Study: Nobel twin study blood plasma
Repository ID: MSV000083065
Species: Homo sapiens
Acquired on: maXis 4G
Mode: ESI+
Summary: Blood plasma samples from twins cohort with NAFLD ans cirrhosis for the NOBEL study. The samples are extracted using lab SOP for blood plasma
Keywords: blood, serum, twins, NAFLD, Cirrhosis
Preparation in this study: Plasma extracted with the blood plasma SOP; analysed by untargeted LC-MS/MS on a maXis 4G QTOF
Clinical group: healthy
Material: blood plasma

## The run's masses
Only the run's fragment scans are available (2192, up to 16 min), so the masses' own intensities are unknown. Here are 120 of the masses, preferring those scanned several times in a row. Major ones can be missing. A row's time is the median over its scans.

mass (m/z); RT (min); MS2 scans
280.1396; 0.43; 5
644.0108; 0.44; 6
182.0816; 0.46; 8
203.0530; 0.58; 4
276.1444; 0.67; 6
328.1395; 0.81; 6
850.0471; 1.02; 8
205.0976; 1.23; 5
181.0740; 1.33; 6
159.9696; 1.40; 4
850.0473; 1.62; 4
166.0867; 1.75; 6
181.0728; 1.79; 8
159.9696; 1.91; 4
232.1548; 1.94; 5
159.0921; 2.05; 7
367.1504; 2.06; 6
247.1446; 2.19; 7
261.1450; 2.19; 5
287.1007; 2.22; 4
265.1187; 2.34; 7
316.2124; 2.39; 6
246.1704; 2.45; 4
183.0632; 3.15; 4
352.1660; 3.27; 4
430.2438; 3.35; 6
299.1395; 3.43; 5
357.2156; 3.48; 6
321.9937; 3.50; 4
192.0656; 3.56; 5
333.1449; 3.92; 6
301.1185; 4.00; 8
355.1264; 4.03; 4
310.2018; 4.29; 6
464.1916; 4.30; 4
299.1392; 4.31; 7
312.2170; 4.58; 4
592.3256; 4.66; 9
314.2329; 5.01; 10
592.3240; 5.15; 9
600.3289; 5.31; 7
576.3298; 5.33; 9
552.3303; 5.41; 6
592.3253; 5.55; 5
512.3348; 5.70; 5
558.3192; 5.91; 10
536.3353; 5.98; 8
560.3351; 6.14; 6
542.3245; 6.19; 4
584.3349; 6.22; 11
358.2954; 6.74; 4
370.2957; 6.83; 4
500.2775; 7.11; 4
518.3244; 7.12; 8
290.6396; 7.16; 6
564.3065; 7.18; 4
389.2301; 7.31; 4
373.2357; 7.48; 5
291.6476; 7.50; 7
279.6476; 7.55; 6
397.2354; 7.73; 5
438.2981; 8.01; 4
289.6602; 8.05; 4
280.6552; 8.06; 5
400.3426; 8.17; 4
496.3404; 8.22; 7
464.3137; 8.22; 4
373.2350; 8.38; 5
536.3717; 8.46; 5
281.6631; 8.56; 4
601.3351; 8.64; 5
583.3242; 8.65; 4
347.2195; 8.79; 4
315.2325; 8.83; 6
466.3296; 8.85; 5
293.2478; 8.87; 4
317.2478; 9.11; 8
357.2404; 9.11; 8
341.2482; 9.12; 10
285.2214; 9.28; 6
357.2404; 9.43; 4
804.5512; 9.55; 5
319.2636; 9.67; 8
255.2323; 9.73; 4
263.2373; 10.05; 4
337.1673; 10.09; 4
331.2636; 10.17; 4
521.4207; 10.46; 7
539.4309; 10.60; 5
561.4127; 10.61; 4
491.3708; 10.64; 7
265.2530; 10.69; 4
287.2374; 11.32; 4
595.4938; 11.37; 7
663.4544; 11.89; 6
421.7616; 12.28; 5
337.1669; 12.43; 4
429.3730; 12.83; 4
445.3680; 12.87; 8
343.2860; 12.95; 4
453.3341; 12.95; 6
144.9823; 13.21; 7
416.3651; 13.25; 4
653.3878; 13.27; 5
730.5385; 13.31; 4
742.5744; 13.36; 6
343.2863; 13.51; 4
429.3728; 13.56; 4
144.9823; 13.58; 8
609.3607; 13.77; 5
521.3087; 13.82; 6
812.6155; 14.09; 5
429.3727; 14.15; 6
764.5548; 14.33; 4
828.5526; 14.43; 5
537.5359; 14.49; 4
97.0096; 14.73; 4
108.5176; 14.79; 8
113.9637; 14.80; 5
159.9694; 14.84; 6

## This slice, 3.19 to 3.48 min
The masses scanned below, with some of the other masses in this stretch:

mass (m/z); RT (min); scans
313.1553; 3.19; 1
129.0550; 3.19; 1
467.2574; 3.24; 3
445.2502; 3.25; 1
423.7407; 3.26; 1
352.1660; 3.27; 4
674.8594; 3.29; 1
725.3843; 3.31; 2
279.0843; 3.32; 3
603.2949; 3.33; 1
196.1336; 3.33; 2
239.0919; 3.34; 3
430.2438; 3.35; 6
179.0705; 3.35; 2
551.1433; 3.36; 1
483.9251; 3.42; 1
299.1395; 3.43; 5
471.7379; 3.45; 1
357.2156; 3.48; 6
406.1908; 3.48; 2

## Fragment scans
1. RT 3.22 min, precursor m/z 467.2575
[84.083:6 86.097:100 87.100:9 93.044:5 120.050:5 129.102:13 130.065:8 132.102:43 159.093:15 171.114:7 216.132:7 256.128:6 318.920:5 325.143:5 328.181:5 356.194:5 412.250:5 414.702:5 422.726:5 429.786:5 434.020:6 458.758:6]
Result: Best ion formula, uncertain: C25H32FN6O2+. A better scan would help confirm this. Confidence 0.76.
Fragment ions:
m/z 86.097 C5H12N+
m/z 93.044 C5H5N2+
m/z 129.102 C6H13N2O+
m/z 130.065 C9H8N+
m/z 132.102 C6H14NO2+
m/z 159.093 C7H12FN2O+
m/z 171.114 C8H15N2O2+

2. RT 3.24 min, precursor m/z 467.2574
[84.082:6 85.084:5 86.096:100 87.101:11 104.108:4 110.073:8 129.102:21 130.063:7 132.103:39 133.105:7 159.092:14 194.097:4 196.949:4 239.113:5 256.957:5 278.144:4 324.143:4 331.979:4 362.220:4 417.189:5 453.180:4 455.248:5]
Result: Best ion formula, uncertain: C25H32FN6O2+. A better scan would help confirm this. Confidence 0.77.
Fragment ions:
m/z 84.082 C5H10N+
m/z 86.096 C5H12N+
m/z 129.102 C6H13N2O+
m/z 159.092 C10H11N2+

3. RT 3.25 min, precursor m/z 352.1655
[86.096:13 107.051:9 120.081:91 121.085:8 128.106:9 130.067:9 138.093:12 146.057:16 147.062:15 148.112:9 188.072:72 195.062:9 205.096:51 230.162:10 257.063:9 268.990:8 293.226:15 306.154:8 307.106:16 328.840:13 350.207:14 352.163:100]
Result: Fragments with one fitting formula: 148.112 C10H14N+, 120.081 C8H10N+, 86.096 C5H12N+. Often a marker: 120.081 (phenylalanine immonium); isomers are possible. No formula scored well. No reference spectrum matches.

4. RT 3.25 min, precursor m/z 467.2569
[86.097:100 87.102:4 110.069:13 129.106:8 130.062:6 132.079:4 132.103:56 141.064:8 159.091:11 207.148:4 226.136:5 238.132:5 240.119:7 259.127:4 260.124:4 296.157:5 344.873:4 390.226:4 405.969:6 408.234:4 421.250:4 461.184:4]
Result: Best ion formula, uncertain: C25H32FN6O2+. A better scan would help confirm this. Confidence 0.77.
Fragment ions:
m/z 86.097 C5H12N+
m/z 132.103 C6H14NO2+
m/z 159.091 C10H11N2+
m/z 240.119 C16H15FN+
m/z 296.157 C18H19FN3+ loss of C7H13N3O2

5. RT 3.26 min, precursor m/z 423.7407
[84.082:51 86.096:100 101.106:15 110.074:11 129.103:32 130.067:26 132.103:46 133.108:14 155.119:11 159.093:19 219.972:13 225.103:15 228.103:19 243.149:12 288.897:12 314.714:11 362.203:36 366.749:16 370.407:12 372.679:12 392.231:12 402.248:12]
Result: Fragments with one fitting formula: 159.093 C10H11N2+, 129.103 C6H13N2O+, 86.096 C5H12N+. Often a marker: 159.093 (tryptophan immonium), 86.096 (leucine or isoleucine immonium); isomers are possible. No formula scored well. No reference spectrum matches.

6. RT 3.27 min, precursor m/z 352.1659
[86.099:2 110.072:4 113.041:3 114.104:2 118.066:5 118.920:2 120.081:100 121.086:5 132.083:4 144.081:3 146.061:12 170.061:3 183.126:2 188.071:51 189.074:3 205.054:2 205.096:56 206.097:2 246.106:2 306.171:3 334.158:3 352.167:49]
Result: [M+H]+ of C20H21N3O3; a weak lead is H-phe-trp-oh, NC(Cc1ccccc1)C(=O)NC(Cc1c[nH]c2ccccc12)C(=O)O or something close to it. Confidence 0.65.
Fragment ions:
m/z 110.072 C5H8N3+
m/z 118.066 C8H8N+
m/z 120.081 C8H10N+
m/z 146.061 C9H8NO+
m/z 188.071 C11H10NO2+ loss of C9H12N2O
m/z 205.096 C11H13N2O2+ loss of C9H9NO
m/z 352.167 precursor

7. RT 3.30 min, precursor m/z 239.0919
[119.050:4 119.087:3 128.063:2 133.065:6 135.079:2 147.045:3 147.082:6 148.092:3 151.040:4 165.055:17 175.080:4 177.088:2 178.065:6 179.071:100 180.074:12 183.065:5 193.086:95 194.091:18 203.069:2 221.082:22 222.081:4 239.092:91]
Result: Ion C12H15O5+, likely [M+H]+ of C12H14O5; structure open. Confidence 0.77.
Possible structures for C12H14O5 [M+H]+ (probability):
3-carboxy-4-methyl-5-propylene-2-furanpropanoic acid, CC=Cc1oc(CCC(=O)O)c(C(=O)O)c1C: 31%
3,4-dimethyl-5-carboxyethyl-2-furanacrylic acid, Cc1c(C=CC(=O)O)oc(CCC(=O)O)c1C: 5%
none of these: 64%
Fragment ions:
m/z 133.065 C9H9O+ loss of C3H6O4
m/z 165.055 C9H9O3+ loss of C3H6O2
m/z 179.071 C10H11O3+ loss of C2H4O2
m/z 183.065 C9H11O4+ loss of C3H4O
m/z 193.086 C11H13O3+ loss of CH2O2
m/z 221.082 C12H13O4+ loss of H2O
m/z 239.092 precursor

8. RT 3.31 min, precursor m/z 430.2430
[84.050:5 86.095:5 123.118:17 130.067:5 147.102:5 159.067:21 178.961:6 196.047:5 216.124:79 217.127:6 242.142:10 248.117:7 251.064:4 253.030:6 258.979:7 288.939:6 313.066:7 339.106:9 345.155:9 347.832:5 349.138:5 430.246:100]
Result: Best ion formula, uncertain: C21H36NO8+. A better scan would help confirm this. Confidence 0.75.
Fragment ions:
m/z 123.118 C9H15+
m/z 147.102 C7H15O3+
m/z 216.124 C10H18NO4+
m/z 345.155 C16H25O8+ loss of C5H11N
m/z 430.246 precursor

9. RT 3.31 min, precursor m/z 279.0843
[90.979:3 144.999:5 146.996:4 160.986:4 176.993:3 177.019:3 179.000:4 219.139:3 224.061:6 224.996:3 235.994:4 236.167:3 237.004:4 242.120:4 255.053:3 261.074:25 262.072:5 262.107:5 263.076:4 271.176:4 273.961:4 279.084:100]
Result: Best ion formula, uncertain: C12H16NaO6+.

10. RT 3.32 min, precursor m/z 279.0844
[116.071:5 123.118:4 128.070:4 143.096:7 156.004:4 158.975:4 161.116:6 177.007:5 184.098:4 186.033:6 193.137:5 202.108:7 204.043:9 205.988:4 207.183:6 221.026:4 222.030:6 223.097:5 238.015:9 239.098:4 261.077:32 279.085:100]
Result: Best ion formula, uncertain: C12H16NaO6+. A better scan would help confirm this.

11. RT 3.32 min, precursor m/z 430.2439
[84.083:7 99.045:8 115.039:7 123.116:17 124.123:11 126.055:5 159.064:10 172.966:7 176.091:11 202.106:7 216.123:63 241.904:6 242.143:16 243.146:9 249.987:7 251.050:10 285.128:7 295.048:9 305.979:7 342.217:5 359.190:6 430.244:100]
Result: Best ion formula, uncertain: C21H36NO8+. Confidence 0.76.
Fragment ions:
m/z 99.045 C5H7O2+
m/z 115.039 C5H7O3+
m/z 123.116 C9H15+
m/z 126.055 C6H8NO2+
m/z 176.091 C7H14NO4+
m/z 216.123 C10H18NO4+
m/z 430.244 precursor

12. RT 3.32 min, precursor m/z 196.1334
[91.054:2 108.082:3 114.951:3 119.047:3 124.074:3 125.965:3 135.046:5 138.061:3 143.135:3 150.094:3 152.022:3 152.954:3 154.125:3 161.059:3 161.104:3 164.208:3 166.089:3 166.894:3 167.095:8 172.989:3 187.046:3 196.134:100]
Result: Ion formula C11H18NO2+; adduct and structure open.

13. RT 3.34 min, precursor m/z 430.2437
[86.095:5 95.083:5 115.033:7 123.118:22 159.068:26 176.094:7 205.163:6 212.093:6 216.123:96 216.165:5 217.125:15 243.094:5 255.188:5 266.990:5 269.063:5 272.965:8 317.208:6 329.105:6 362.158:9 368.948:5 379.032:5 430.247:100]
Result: Best ion formula, uncertain: C21H36NO8+. Confidence 0.53.
Fragment ions:
m/z 123.118 C9H15+
m/z 159.068 C10H9NO+•
m/z 212.093 C10H14NO4+
m/z 216.123 C10H18NO4+
m/z 430.247 precursor

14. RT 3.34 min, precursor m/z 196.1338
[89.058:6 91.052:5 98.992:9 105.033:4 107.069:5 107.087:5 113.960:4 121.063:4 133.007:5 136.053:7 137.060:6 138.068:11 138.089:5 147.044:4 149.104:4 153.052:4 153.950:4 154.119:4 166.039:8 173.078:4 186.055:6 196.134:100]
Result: Best ion formula, uncertain: C11H18NO2+.

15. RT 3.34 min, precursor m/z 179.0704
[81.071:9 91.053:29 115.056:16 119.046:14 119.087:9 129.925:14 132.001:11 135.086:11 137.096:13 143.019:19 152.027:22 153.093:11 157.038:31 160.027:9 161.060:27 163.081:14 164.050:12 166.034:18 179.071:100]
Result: Ion formula C10H11O3+; adduct and structure open. May be an in-source fragment. Much of the strong signal is not assigned to this ion.

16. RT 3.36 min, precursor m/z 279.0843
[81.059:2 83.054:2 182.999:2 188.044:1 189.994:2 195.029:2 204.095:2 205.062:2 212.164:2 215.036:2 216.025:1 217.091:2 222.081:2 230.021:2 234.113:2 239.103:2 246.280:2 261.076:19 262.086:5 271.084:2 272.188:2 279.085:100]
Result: Best ion formula, uncertain: C12H16NaO6+. A better scan would help confirm this.

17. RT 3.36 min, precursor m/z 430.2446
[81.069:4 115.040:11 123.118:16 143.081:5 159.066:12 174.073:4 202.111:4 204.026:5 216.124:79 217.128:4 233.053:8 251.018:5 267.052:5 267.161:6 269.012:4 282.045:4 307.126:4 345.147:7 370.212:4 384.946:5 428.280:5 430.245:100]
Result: Best ion formula, uncertain: C21H36NO8+. A better scan would help confirm this.

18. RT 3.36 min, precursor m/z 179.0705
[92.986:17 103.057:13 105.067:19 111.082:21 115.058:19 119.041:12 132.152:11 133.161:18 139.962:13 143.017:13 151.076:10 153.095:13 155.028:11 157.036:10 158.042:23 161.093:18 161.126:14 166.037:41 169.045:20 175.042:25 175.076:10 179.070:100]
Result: Ion formula C10H11O3+; adduct and structure open. A better scan would help confirm this. Much of the strong signal is not assigned to this ion.

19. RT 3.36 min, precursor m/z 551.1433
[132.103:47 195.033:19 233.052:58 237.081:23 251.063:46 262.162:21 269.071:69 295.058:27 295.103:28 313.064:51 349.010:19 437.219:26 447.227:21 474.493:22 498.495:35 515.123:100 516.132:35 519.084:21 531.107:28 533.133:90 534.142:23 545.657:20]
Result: Precursor ion composition C24H20FN8O7+; no structure assigned.
Fragment ions:
m/z 237.081 C12H12FNO3+•
m/z 515.123 C24H16FN8O5+ loss of 2 H2O
m/z 516.132 C24H17FN8O5+•
m/z 533.133 C24H18FN8O6+ loss of H2O
m/z 534.142 C24H19FN8O6+•

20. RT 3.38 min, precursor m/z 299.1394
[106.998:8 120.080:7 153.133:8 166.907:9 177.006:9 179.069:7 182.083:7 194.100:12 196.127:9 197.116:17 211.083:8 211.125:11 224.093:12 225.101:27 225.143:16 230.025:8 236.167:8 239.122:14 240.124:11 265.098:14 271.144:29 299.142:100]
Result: Neutral losses: CO to 271.144. Fragments with one fitting formula: 120.080 C8H10N+. Often a marker: 120.080 (phenylalanine immonium); isomers are possible. No formula scored well. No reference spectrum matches.

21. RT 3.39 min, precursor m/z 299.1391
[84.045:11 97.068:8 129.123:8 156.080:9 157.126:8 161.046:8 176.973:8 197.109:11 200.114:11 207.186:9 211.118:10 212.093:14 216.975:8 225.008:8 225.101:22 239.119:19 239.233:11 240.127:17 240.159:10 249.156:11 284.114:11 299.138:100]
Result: Best ion formula, uncertain: C17H19N2O3+.

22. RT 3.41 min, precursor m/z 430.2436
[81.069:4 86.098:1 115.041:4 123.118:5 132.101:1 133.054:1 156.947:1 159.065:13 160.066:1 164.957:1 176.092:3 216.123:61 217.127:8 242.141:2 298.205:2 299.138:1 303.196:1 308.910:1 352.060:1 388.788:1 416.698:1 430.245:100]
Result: Best ion formula, uncertain: C21H36NO8+. A better scan would help confirm this. Confidence 0.78.
Fragment ions:
m/z 159.065 C7H11O4+
m/z 176.092 C7H14NO4+
m/z 216.123 C10H18NO4+
m/z 430.245 precursor

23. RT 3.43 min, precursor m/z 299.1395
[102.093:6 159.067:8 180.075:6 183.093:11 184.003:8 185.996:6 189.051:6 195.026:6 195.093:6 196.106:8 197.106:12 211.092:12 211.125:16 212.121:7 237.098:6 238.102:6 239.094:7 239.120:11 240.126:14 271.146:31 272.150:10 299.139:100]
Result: Ion C17H19N2O3+, likely [M+H]+ of C17H18N2O3; structure open.

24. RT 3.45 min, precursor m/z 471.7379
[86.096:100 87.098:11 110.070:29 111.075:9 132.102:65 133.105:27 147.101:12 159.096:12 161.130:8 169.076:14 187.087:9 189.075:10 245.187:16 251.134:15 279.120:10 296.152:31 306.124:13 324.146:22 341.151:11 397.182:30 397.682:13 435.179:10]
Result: Fragments with one fitting formula: 132.102 C6H14NO2+, 86.096 C5H12N+. Often a marker: 86.096 (leucine or isoleucine immonium); isomers are possible. No formula scored well. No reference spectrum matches.

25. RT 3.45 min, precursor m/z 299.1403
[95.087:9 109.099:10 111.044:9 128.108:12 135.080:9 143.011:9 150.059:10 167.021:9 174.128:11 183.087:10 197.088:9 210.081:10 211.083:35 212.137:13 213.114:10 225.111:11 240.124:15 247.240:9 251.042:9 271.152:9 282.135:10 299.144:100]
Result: Fragments with one fitting formula: 174.128 C12H16N+, 128.108 C7H14NO+, 111.044 C6H7O2+. No formula scored well. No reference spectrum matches.

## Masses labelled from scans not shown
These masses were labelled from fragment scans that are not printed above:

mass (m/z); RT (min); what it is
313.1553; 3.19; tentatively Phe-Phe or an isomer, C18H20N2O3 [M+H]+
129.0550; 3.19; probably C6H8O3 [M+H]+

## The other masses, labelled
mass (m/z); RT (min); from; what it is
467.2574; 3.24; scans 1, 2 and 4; tentatively C25H32FN6O2+
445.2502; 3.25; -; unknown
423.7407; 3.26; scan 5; unknown
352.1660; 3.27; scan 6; tentatively H-phe-trp-oh or an isomer, C20H21N3O3 [M+H]+
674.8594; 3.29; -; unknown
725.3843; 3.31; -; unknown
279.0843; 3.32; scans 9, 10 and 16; tentatively C12H16NaO6+
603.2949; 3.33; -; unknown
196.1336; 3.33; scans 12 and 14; probably C11H18NO2+
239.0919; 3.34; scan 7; probably C12H14O5 [M+H]+
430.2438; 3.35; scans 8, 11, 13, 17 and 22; tentatively C21H36NO8+
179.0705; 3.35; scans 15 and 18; probably C10H11O3+ (the spectrum may be mixed)
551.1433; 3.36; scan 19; C24H20FN8O7+
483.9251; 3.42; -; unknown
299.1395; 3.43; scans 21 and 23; probably C17H18N2O3 [M+H]+
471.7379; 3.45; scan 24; unknown
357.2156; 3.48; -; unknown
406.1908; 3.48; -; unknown